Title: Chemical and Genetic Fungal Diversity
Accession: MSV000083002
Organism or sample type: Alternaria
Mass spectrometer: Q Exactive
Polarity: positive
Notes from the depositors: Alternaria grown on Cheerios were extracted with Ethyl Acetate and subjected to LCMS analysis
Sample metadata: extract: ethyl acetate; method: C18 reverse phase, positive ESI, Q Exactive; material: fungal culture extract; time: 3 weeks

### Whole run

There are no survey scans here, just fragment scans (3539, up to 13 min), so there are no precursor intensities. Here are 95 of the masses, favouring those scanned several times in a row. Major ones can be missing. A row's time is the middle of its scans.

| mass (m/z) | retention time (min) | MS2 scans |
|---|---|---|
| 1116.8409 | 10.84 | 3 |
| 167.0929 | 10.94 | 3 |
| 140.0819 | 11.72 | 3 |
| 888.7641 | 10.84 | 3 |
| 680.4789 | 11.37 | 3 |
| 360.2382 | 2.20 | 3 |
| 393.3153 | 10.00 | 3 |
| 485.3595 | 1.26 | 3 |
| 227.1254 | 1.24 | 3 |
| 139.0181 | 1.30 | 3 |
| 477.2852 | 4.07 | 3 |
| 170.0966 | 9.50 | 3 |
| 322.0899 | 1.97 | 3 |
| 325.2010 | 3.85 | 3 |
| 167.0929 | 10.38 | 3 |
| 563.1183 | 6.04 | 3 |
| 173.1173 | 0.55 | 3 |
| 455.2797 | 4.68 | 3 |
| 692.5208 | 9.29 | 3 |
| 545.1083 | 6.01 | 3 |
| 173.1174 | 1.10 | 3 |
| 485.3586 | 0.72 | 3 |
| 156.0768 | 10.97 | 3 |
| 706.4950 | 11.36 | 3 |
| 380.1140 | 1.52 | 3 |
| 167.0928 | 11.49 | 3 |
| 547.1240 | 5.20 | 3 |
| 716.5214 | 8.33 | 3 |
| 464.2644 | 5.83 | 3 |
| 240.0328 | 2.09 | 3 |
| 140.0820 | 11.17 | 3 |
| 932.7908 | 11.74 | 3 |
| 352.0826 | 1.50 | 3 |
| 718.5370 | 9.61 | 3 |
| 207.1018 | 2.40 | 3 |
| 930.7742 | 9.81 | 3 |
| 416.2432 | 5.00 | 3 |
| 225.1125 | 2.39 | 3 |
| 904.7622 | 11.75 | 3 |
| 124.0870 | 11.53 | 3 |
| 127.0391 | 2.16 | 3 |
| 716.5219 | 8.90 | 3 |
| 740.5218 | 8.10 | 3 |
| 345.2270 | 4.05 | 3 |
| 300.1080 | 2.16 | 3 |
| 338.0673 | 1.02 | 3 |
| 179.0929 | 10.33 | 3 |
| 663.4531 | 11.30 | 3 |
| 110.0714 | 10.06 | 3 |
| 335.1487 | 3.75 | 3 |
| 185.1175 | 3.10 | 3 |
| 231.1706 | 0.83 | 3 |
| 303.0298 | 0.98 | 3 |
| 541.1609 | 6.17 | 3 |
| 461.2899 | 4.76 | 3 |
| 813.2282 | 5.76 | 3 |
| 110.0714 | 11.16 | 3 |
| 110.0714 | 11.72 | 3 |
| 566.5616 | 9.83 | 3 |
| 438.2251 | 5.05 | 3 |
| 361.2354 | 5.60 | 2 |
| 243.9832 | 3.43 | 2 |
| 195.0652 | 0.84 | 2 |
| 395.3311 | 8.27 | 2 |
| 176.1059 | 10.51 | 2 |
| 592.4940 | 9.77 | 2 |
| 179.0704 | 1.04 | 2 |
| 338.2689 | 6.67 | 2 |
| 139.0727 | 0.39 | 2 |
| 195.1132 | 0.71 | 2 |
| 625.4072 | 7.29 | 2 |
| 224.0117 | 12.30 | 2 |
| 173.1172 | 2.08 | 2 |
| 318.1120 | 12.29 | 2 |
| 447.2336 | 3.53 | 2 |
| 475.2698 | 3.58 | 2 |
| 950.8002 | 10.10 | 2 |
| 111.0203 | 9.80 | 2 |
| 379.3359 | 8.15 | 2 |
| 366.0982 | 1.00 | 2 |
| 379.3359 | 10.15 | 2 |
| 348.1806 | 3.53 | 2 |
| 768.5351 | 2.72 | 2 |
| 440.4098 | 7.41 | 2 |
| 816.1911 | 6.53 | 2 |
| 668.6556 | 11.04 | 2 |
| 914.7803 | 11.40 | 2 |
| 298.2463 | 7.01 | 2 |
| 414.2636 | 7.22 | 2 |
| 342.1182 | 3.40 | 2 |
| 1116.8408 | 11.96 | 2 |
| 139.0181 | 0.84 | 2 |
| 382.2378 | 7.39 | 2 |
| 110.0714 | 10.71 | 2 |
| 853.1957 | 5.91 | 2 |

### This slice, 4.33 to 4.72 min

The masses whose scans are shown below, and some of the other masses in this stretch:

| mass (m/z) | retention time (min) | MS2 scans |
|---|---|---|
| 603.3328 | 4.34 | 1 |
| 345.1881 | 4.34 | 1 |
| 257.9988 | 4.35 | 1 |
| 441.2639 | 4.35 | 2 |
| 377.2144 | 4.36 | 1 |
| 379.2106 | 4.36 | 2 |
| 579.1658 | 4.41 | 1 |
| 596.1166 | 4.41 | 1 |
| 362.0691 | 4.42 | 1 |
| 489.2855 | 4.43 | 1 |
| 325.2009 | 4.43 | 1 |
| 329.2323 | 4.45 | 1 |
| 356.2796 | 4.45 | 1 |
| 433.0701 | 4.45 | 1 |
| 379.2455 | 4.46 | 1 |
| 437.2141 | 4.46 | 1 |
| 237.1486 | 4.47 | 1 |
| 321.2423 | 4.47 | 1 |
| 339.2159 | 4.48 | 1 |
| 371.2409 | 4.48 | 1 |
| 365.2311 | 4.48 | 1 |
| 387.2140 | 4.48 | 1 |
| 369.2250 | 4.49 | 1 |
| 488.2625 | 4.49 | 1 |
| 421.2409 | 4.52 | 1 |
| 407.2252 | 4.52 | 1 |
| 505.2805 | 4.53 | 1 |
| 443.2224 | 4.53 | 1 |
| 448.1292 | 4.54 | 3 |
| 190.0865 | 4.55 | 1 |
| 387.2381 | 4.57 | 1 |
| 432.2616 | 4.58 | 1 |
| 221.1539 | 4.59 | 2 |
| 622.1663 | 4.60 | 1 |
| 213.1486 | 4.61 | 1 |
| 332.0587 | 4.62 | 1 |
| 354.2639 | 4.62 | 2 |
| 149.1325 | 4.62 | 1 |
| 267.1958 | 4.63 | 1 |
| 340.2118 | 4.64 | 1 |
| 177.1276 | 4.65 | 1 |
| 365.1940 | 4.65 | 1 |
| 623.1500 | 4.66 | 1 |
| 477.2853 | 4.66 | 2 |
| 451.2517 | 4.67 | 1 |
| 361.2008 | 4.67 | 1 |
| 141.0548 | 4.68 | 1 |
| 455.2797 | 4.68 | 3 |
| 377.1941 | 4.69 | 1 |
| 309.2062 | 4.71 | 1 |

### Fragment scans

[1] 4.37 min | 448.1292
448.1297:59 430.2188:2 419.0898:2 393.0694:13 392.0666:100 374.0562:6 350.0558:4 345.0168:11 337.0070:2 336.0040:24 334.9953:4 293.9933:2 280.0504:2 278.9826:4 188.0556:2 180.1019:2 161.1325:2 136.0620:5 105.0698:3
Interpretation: Reads as metal adduct ion. (p = 0.50)

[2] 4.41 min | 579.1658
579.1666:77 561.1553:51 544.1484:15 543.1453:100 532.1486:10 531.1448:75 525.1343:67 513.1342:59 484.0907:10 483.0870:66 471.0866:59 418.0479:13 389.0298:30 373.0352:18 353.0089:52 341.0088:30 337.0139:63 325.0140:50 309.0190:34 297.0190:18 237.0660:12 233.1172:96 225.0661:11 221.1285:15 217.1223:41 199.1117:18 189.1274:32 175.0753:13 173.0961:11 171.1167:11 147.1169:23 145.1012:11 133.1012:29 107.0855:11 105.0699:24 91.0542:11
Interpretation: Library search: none. Ranked ion formulas (unconfirmed): C34H27O9+, score 0.87. If C34H27O9+: fragment formulas: 561.1553 C34H25O8+, 543.1453 C34H23O7+, 531.1448 C33H23O7+, 525.1343 C34H21O6+, 513.1342 C33H21O6+, 233.1172 C14H17O3+, 217.1223 C14H17O2+, 199.1117 C14H15O+, 175.0753 C11H11O2+, 173.0961 C12H13O+, 171.1167 C13H15+, 147.1169 C11H15+, 145.1012 C11H13+, 133.1012 C10H13+, 107.0855 C8H11+, 105.0699 C8H9+, 91.0542 C7H7+. Precursor loses H2O to 561.1553, 2 H2O to 543.1453, 3 H2O to 525.1343.

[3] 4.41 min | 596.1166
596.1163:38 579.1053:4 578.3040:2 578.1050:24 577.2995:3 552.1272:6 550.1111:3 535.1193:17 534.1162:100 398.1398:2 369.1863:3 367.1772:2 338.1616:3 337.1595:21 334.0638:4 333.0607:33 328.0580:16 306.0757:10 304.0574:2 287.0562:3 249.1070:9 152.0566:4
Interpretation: Likely formula C30H23NO11 ([M+Na]+, ion C30H23NNaO11+). (p = 0.97).
Fragment ions:
  596.1163 C30H23NNaO11+ precursor
  578.1050 C30H21NNaO10+ (loss of H2O)
  552.1272 C29H23NNaO9+ (loss of CO2)
  534.1162 C29H21NNaO8+ (loss of CH2O3)
  337.1595 C25H21O+
  333.0607 C16H13O8+
  328.0580 C18H11NNaO4+
  306.0757 C18H12NO4+

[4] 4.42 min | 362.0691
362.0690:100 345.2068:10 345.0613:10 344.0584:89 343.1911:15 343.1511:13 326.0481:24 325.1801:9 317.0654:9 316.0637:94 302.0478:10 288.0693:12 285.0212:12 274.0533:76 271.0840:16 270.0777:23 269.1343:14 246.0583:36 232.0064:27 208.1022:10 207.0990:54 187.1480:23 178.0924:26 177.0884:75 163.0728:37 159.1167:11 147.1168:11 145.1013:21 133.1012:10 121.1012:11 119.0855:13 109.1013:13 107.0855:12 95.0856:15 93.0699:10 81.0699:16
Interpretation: Probably not a sample metabolite as such: iron adduct ion, FeC16H20NO5+. (p = 0.55)

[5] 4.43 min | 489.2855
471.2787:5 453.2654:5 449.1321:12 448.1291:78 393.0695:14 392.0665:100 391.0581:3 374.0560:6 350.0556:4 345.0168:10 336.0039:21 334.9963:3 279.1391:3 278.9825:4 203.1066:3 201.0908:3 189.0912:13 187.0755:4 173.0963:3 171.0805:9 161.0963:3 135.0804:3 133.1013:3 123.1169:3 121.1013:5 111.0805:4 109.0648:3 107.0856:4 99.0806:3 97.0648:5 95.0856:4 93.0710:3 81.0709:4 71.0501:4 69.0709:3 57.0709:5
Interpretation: Ion formula probably C28H41O7+. This scan alone may not settle the call. Much of the strong signal is not assigned to this ion.

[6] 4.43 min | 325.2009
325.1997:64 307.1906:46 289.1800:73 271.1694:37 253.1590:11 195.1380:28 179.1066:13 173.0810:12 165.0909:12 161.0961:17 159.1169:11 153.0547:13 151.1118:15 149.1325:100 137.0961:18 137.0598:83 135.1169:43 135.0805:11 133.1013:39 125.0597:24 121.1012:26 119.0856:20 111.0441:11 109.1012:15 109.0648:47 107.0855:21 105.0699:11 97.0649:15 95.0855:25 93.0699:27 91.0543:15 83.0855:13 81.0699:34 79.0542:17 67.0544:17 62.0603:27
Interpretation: Likely formula C18H28O5 ([M+H]+, ion C18H29O5+). (p = 0.79).
Fragment ions:
  325.1997 C18H29O5+ precursor
  307.1906 C18H27O4+ (loss of H2O)
  289.1800 C18H25O3+ (loss of 2 H2O)
  271.1694 C18H23O2+ (loss of 3 H2O)
  253.1590 C18H21O+
  195.1380 C12H19O2+ (loss of C6H10O3)
  179.1066 C11H15O2+ (loss of C7H14O3)
  173.0810 C8H13O4+ (loss of C10H16O)
  165.0909 C10H13O2+ (loss of C8H16O3)
  161.0961 C11H13O+ (loss of C7H16O4)
  159.1169 C12H15+ (loss of C6H14O5)
  153.0547 C8H9O3+ (loss of C10H20O2)
  151.1118 C10H15O+ (loss of C8H14O4)
  149.1325 C11H17+ (loss of C7H12O5)
  137.0961 C9H13O+ (loss of C9H16O4)
  137.0598 C8H9O2+ (loss of C10H20O3)
  135.1169 C10H15+ (loss of C8H14O5)
  135.0805 C9H11O+ (loss of C9H18O4)
  133.1013 C10H13+ (loss of C8H16O5)
  125.0597 C7H9O2+
  119.0856 C9H11+
  111.0441 C6H7O2+
  109.1012 C8H13+
  109.0648 C7H9O+
  107.0855 C8H11+
  105.0699 C8H9+
  97.0649 C6H9O+
  95.0855 C7H11+
  93.0699 C7H9+
  91.0543 C7H7+
  83.0855 C6H11+
  81.0699 C6H9+
  79.0542 C6H7+
  67.0544 C5H7+

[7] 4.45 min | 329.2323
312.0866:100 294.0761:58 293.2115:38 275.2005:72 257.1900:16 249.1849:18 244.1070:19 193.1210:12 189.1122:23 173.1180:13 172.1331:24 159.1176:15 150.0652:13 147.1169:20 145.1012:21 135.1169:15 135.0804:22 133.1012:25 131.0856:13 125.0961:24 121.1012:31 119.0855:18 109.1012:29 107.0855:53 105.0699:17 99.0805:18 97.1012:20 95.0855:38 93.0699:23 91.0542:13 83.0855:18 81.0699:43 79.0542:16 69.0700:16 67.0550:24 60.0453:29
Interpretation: Likely formula C18H32O5 ([M+H]+, ion C18H33O5+). (p = 0.77).
Fragment ions:
  293.2115 C18H29O3+ (loss of 2 H2O)
  275.2005 C18H27O2+ (loss of 3 H2O)
  257.1900 C18H25O+
  249.1849 C16H25O2+
  189.1122 C9H17O4+ (loss of C9H16O)
  173.1180 C9H17O3+ (loss of C9H16O2)
  159.1176 C12H15+
  147.1169 C11H15+
  145.1012 C11H13+
  135.1169 C10H15+ (loss of C8H18O5)
  135.0804 C9H11O+
  133.1012 C10H13+
  131.0856 C10H11+
  125.0961 C8H13O+
  119.0855 C9H11+
  109.1012 C8H13+
  107.0855 C8H11+
  105.0699 C8H9+
  99.0805 C6H11O+
  97.1012 C7H13+
  95.0855 C7H11+
  93.0699 C7H9+
  91.0542 C7H7+
  83.0855 C6H11+
  81.0699 C6H9+
  79.0542 C6H7+
  69.0700 C5H9+
  67.0550 C5H7+

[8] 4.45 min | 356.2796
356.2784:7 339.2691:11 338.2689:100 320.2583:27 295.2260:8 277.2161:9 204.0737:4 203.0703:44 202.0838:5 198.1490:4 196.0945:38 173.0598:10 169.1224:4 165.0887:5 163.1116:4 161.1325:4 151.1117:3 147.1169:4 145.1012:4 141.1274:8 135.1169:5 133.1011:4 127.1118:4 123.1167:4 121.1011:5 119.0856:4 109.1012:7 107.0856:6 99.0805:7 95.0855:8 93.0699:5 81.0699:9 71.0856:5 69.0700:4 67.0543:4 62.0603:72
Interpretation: Tentatively the lipid NAE 18:2;O2 (C20H37NO4, [M+H]+). (p = 0.50).
Fragment ions:
  356.2784 C20H38NO4+ precursor
  338.2689 C20H36NO3+ (loss of H2O)
  320.2583 C20H34NO2+ (loss of 2 H2O)
  295.2260 C18H31O3+ (loss of C2H7NO)
  277.2161 C18H29O2+
  161.1325 C12H17+
  141.1274 C9H17O+
  135.1169 C10H15+
  109.1012 C8H13+
  107.0856 C8H11+
  99.0805 C6H11O+
  95.0855 C7H11+
  93.0699 C7H9+
  81.0699 C6H9+
  71.0856 C5H11+
  67.0543 C5H7+
  62.0603 C2H8NO+

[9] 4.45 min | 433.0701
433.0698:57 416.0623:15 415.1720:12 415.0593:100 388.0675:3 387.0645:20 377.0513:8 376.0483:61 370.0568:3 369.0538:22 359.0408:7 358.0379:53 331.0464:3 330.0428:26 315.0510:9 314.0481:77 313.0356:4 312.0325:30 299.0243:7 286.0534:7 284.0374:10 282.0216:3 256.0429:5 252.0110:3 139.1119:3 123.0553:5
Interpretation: Probably not a sample metabolite as such: iron adduct ion, FeC18H21N2O7+. (p = 0.57)

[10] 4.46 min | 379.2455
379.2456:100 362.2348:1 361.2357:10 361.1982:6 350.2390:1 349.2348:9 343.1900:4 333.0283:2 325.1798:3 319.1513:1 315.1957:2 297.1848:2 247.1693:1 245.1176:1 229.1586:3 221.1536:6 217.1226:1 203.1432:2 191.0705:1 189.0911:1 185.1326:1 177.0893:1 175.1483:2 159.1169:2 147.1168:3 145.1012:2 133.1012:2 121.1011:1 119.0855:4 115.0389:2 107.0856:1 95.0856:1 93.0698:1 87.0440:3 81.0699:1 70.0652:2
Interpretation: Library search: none. No confident formula. Precursor loses H2O to 361.2357, CH2O to 349.2348. Fragments with one fitting formula: 159.1169 C12H15+, 147.1168 C11H15+, 145.1012 C11H13+, 133.1012 C10H13+, 119.0855 C9H11+, 115.0389 C5H7O3+, 107.0856 C8H11+, 95.0856 C7H11+, 93.0698 C7H9+, 87.0440 C4H7O2+, 81.0699 C6H9+, 70.0652 C4H8N+. Possible markers: 70.0652 (proline immonium).

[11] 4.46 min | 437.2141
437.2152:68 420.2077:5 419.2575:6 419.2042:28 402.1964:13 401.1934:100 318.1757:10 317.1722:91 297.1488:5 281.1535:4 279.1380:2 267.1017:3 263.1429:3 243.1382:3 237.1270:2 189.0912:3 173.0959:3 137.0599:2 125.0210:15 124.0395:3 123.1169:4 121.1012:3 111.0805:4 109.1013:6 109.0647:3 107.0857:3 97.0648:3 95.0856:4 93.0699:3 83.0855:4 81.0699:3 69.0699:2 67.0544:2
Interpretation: Ion formula probably C21H34NaO8+. (p = 0.56).
Fragment ions:
  437.2152 C21H34NaO8+ precursor
  419.2042 C21H32NaO7+ (loss of H2O)
  317.1722 C17H26NaO4+ (loss of C4H8O4)
  297.1488 C19H21O3+
  125.0210 C4H6NaO3+
  111.0805 C7H11O+
  109.1013 C8H13+

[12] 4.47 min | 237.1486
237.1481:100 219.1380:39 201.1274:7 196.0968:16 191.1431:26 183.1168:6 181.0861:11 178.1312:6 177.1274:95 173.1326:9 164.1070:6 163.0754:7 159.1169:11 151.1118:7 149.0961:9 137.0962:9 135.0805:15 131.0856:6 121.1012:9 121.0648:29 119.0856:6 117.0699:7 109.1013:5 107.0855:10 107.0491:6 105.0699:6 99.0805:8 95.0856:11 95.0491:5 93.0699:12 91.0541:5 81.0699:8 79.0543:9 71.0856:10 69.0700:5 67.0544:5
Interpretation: Level 3: related to the [M+H-H2O]+ ion of Dihydrojasmonic Acid, CCCCCC1C(=O)CCC1CC(=O)O, with +C2H2O (+42.0106 Da). That gives C14H21O3+. The scaffold is a hypothesis.
Fragment ions:
  237.1481 C14H21O3+ precursor
  219.1380 C14H19O2+ (loss of H2O)
  201.1274 C14H17O+ (loss of 2 H2O)
  191.1431 C13H19O+ (loss of CH2O2)
  181.0861 C10H13O3+ (loss of C4H8)
  177.1274 C12H17O+ (loss of C2H4O2)
  163.0754 C10H11O2+ (loss of C4H10O)
  159.1169 C12H15+ (loss of C2H6O3)
  151.1118 C10H15O+ (loss of C4H6O2)
  149.0961 C10H13O+ (loss of C4H8O2)
  137.0962 C9H13O+ (loss of C5H8O2)
  135.0805 C9H11O+ (loss of C5H10O2)
  131.0856 C10H11+ (loss of C4H10O3)
  121.0648 C8H9O+ (loss of C6H12O2)
  119.0856 C9H11+ (loss of C5H10O3)
  117.0699 C9H9+ (loss of C5H12O3)
  109.1013 C8H13+ (loss of C6H8O3)
  107.0855 C8H11+ (loss of C6H10O3)
  107.0491 C7H7O+ (loss of C7H14O2)
  105.0699 C8H9+ (loss of C6H12O3)
  99.0805 C6H11O+ (loss of C8H10O2)
  95.0856 C7H11+ (loss of C7H10O3)
  95.0491 C6H7O+ (loss of C8H14O2)
  93.0699 C7H9+ (loss of C7H12O3)
  91.0541 C7H7+ (loss of C7H14O3)
  81.0699 C6H9+ (loss of C8H12O3)
  79.0543 C6H7+ (loss of C8H14O3)
  71.0856 C5H11+ (loss of C9H10O3)
  69.0700 C5H9+ (loss of C9H12O3)
  67.0544 C5H7+ (loss of C9H14O3)

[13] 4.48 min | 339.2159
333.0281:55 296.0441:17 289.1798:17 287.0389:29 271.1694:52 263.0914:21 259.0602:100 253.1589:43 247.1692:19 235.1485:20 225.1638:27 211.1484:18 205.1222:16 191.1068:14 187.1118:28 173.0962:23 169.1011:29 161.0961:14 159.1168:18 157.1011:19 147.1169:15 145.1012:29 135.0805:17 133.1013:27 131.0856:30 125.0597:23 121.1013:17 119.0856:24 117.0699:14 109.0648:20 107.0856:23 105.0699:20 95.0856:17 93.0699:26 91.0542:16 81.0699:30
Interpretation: Likely formula C19H30O5 ([M+H]+, ion C19H31O5+). (p = 0.91).
Fragment ions:
  289.1798 C18H25O3+
  271.1694 C18H23O2+
  253.1589 C18H21O+
  247.1692 C16H23O2+ (loss of C3H8O3)
  235.1485 C18H19+
  225.1638 C17H21+
  211.1484 C16H19+
  205.1222 C13H17O2+ (loss of C6H14O3)
  191.1068 C12H15O2+ (loss of C7H16O3)
  173.0962 C12H13O+
  169.1011 C13H13+
  161.0961 C11H13O+ (loss of C8H18O4)
  159.1168 C12H15+ (loss of C7H16O5)
  157.1011 C12H13+
  147.1169 C11H15+ (loss of C8H16O5)
  145.1012 C11H13+ (loss of C8H18O5)
  135.0805 C9H11O+
  133.1013 C10H13+
  131.0856 C10H11+
  125.0597 C7H9O2+
  119.0856 C9H11+
  117.0699 C9H9+
  109.0648 C7H9O+
  107.0856 C8H11+
  105.0699 C8H9+
  95.0856 C7H11+
  93.0699 C7H9+
  91.0542 C7H7+
  81.0699 C6H9+

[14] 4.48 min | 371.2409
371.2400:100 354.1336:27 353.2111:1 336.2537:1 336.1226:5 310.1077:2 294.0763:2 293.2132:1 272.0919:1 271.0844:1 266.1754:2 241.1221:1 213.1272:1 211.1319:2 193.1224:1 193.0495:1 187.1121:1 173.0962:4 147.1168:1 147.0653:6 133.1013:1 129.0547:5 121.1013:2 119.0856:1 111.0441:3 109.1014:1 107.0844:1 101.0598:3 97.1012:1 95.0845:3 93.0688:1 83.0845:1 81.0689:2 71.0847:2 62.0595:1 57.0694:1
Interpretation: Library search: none. No confident formula. Fragments with one fitting formula: 147.0653 C6H11O4+, 129.0547 C6H9O3+, 111.0441 C6H7O2+, 101.0598 C5H9O2+.

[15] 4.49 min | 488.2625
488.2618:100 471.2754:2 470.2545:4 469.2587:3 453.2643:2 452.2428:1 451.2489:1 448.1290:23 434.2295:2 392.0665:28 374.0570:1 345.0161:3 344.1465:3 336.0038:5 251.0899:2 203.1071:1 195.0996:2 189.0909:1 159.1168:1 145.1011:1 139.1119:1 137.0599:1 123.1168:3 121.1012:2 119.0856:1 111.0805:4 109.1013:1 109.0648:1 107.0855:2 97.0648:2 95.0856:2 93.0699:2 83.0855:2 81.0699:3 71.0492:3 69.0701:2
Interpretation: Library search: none. No confident formula. Fragments with one fitting formula: 145.1011 C11H13+, 137.0599 C8H9O2+, 123.1168 C9H15+, 111.0805 C7H11O+, 109.1013 C8H13+, 109.0648 C7H9O+, 107.0855 C8H11+, 97.0648 C6H9O+, 95.0856 C7H11+, 93.0699 C7H9+, 83.0855 C6H11+, 81.0699 C6H9+, 71.0492 C4H7O+, 69.0701 C5H9+.

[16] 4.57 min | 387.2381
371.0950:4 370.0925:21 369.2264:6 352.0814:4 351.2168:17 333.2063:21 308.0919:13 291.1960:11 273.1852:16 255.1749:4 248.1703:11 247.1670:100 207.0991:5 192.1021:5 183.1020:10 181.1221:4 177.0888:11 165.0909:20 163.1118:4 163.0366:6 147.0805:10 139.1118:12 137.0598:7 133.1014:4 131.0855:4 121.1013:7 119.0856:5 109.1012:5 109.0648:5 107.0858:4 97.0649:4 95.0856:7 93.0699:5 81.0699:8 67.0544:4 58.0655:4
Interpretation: Ion formula probably C20H35O7+.

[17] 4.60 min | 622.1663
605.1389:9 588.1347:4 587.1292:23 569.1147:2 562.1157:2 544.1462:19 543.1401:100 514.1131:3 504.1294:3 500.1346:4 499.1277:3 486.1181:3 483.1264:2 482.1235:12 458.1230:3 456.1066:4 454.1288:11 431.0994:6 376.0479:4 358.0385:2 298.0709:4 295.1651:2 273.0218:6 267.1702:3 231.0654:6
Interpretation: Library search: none. Ranked ion formulas (unconfirmed): C30H28N3O12+, score 0.49. Precursor loses H2O + NH3 to 587.1292.

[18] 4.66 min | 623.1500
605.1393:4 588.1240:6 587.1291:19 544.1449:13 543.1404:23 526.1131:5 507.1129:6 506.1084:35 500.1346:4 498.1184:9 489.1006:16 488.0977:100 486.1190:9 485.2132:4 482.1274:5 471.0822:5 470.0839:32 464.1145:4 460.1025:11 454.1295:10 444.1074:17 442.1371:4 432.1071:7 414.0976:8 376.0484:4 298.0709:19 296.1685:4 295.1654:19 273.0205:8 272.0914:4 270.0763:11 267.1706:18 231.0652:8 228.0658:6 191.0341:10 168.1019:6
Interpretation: Ion formula probably C30H27N2O13+. (p = 0.68).
Fragment ions:
  605.1393 C30H25N2O12+ (loss of H2O)
  587.1291 C30H23N2O11+ (loss of 2 H2O)
  543.1404 C29H23N2O9+ (loss of CH4O4)
  526.1131 C29H20NO9+
  506.1084 C26H20NO10+ (loss of C4H7NO3)
  500.1346 C28H22NO8+ (loss of C2H5NO5)
  498.1184 C28H20NO8+ (loss of C2H7NO5)
  488.0977 C26H18NO9+ (loss of C4H9NO4)
  486.1190 C27H20NO8+ (loss of C3H7NO5)
  471.0822 C25H15N2O8+ (loss of C5H12O5)
  470.0839 C23H18O11+•
  464.1145 C28H18NO6+
  460.1025 C25H18NO8+ (loss of C5H9NO5)
  454.1295 C27H20NO6+ (loss of C3H7NO7)
  444.1074 C25H18NO7+ (loss of C5H9NO6)
  432.1071 C24H18NO7+ (loss of C6H9NO6)
  414.0976 C24H16NO6+
  298.0709 C16H12NO5+
  273.0205 C5H9N2O11+
  272.0914 C15H14NO4+
  270.0763 C15H12NO4+
  231.0652 C13H11O4+
  228.0658 C13H10NO3+
  191.0341 C10H7O4+
  168.1019 C9H14NO2+

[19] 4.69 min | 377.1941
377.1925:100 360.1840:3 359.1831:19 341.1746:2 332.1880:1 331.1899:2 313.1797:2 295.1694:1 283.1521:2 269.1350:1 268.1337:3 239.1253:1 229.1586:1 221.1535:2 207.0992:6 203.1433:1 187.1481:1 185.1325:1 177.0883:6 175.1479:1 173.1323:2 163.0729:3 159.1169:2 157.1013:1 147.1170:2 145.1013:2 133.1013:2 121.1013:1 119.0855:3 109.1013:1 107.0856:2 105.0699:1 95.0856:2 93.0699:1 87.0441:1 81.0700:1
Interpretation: Composition C19H30NaO6+; not identified further. This ion alone may not settle the call. (p = 0.93).
Fragment ions:
  377.1925 C19H30NaO6+ precursor
  359.1831 C19H28NaO5+ (loss of H2O)
  283.1521 C13H24NaO5+ (loss of C6H6O)
  239.1253 C11H20NaO4+ (loss of C8H10O2)
  229.1586 C16H21O+
  221.1535 C14H21O2+ (loss of C5H9NaO4)
  207.0992 C10H16NaO3+ (loss of C9H14O3)
  203.1433 C14H19O+ (loss of C5H11NaO5)
  187.1481 C14H19+ (loss of C5H11NaO6)
  185.1325 C14H17+
  177.0883 C9H14NaO2+
  175.1479 C13H19+
  173.1323 C13H17+
  163.0729 C8H12NaO2+
  159.1169 C12H15+
  157.1013 C12H13+
  147.1170 C11H15+
  145.1013 C11H13+
  133.1013 C10H13+
  119.0855 C9H11+
  109.1013 C8H13+
  107.0856 C8H11+
  105.0699 C8H9+
  95.0856 C7H11+
  93.0699 C7H9+
  87.0441 C4H7O2+
  81.0700 C6H9+

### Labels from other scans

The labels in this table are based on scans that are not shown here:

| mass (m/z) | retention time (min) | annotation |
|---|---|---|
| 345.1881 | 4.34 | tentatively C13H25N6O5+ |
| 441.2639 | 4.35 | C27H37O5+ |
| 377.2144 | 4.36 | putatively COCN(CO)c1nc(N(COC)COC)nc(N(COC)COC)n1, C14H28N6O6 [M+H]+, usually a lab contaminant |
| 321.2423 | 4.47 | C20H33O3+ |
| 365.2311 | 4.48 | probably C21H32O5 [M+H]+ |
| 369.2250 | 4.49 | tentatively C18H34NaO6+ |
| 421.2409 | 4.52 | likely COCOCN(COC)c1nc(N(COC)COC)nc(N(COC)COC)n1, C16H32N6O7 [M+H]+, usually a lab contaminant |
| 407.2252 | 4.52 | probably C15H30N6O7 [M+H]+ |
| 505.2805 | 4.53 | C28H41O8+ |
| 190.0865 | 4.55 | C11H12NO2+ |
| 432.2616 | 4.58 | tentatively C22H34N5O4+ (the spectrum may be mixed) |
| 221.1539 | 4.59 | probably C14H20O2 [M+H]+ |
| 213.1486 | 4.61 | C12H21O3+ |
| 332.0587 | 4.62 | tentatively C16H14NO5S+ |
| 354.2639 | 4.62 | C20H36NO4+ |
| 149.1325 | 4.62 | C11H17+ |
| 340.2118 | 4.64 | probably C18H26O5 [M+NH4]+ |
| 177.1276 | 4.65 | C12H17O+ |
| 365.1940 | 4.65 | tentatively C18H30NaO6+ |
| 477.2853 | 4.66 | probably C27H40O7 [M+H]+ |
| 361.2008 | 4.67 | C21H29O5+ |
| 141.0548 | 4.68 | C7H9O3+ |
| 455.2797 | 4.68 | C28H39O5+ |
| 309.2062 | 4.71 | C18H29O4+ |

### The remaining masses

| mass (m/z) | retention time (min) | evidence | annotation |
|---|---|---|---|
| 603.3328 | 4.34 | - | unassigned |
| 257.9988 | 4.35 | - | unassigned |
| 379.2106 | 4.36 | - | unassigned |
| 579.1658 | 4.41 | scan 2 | unassigned |
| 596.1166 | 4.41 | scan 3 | probably C30H23NO11 [M+Na]+ |
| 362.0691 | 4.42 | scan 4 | probably an iron adduct ion |
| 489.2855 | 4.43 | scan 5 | tentatively C28H41O7+ (the spectrum may be mixed) |
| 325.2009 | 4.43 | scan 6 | probably C18H28O5 [M+H]+ |
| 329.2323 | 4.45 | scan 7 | probably C18H32O5 [M+H]+ |
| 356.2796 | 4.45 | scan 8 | tentatively NAE 18:2;O2, C20H37NO4 [M+H]+ |
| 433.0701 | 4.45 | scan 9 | probably an iron adduct ion |
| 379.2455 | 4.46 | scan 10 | unassigned |
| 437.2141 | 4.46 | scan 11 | tentatively C21H34NaO8+ |
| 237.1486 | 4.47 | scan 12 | C14H21O3+ |
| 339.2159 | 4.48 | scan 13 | probably C19H30O5 [M+H]+ |
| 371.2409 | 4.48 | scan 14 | unassigned |
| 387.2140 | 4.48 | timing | probably [M+Na]+ of the molecule that gives 365.2311 (C21H32O5) |
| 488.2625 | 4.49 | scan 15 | unassigned |
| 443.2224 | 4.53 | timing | probably [M+Na]+ of the molecule that gives 421.2409 (likely COCOCN(COC)c1nc(N(COC)COC)nc(N(COC)COC)n1), usually a lab contaminant |
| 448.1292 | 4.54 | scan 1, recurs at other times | probably a metal adduct ion (perhaps background, or a peak's tail) |
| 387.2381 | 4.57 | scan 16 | tentatively C20H35O7+ |
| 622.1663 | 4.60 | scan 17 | unassigned |
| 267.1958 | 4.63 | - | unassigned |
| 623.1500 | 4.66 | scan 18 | tentatively C30H27N2O13+ |
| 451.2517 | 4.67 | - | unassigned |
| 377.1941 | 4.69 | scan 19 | probably C19H30NaO6+ |

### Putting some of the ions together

- At 4.48 min, 2 masses probably come from one molecule, C21H32O5: 365.2311 [M+H]+ and 387.2140 [M+Na]+.
- At 4.52 min, 2 masses probably come from one molecule, likely COCOCN(COC)c1nc(N(COC)COC)nc(N(COC)COC)n1 (C16H32N6O7), usually a lab contaminant: 421.2409 [M+H]+ and 443.2224 [M+Na]+.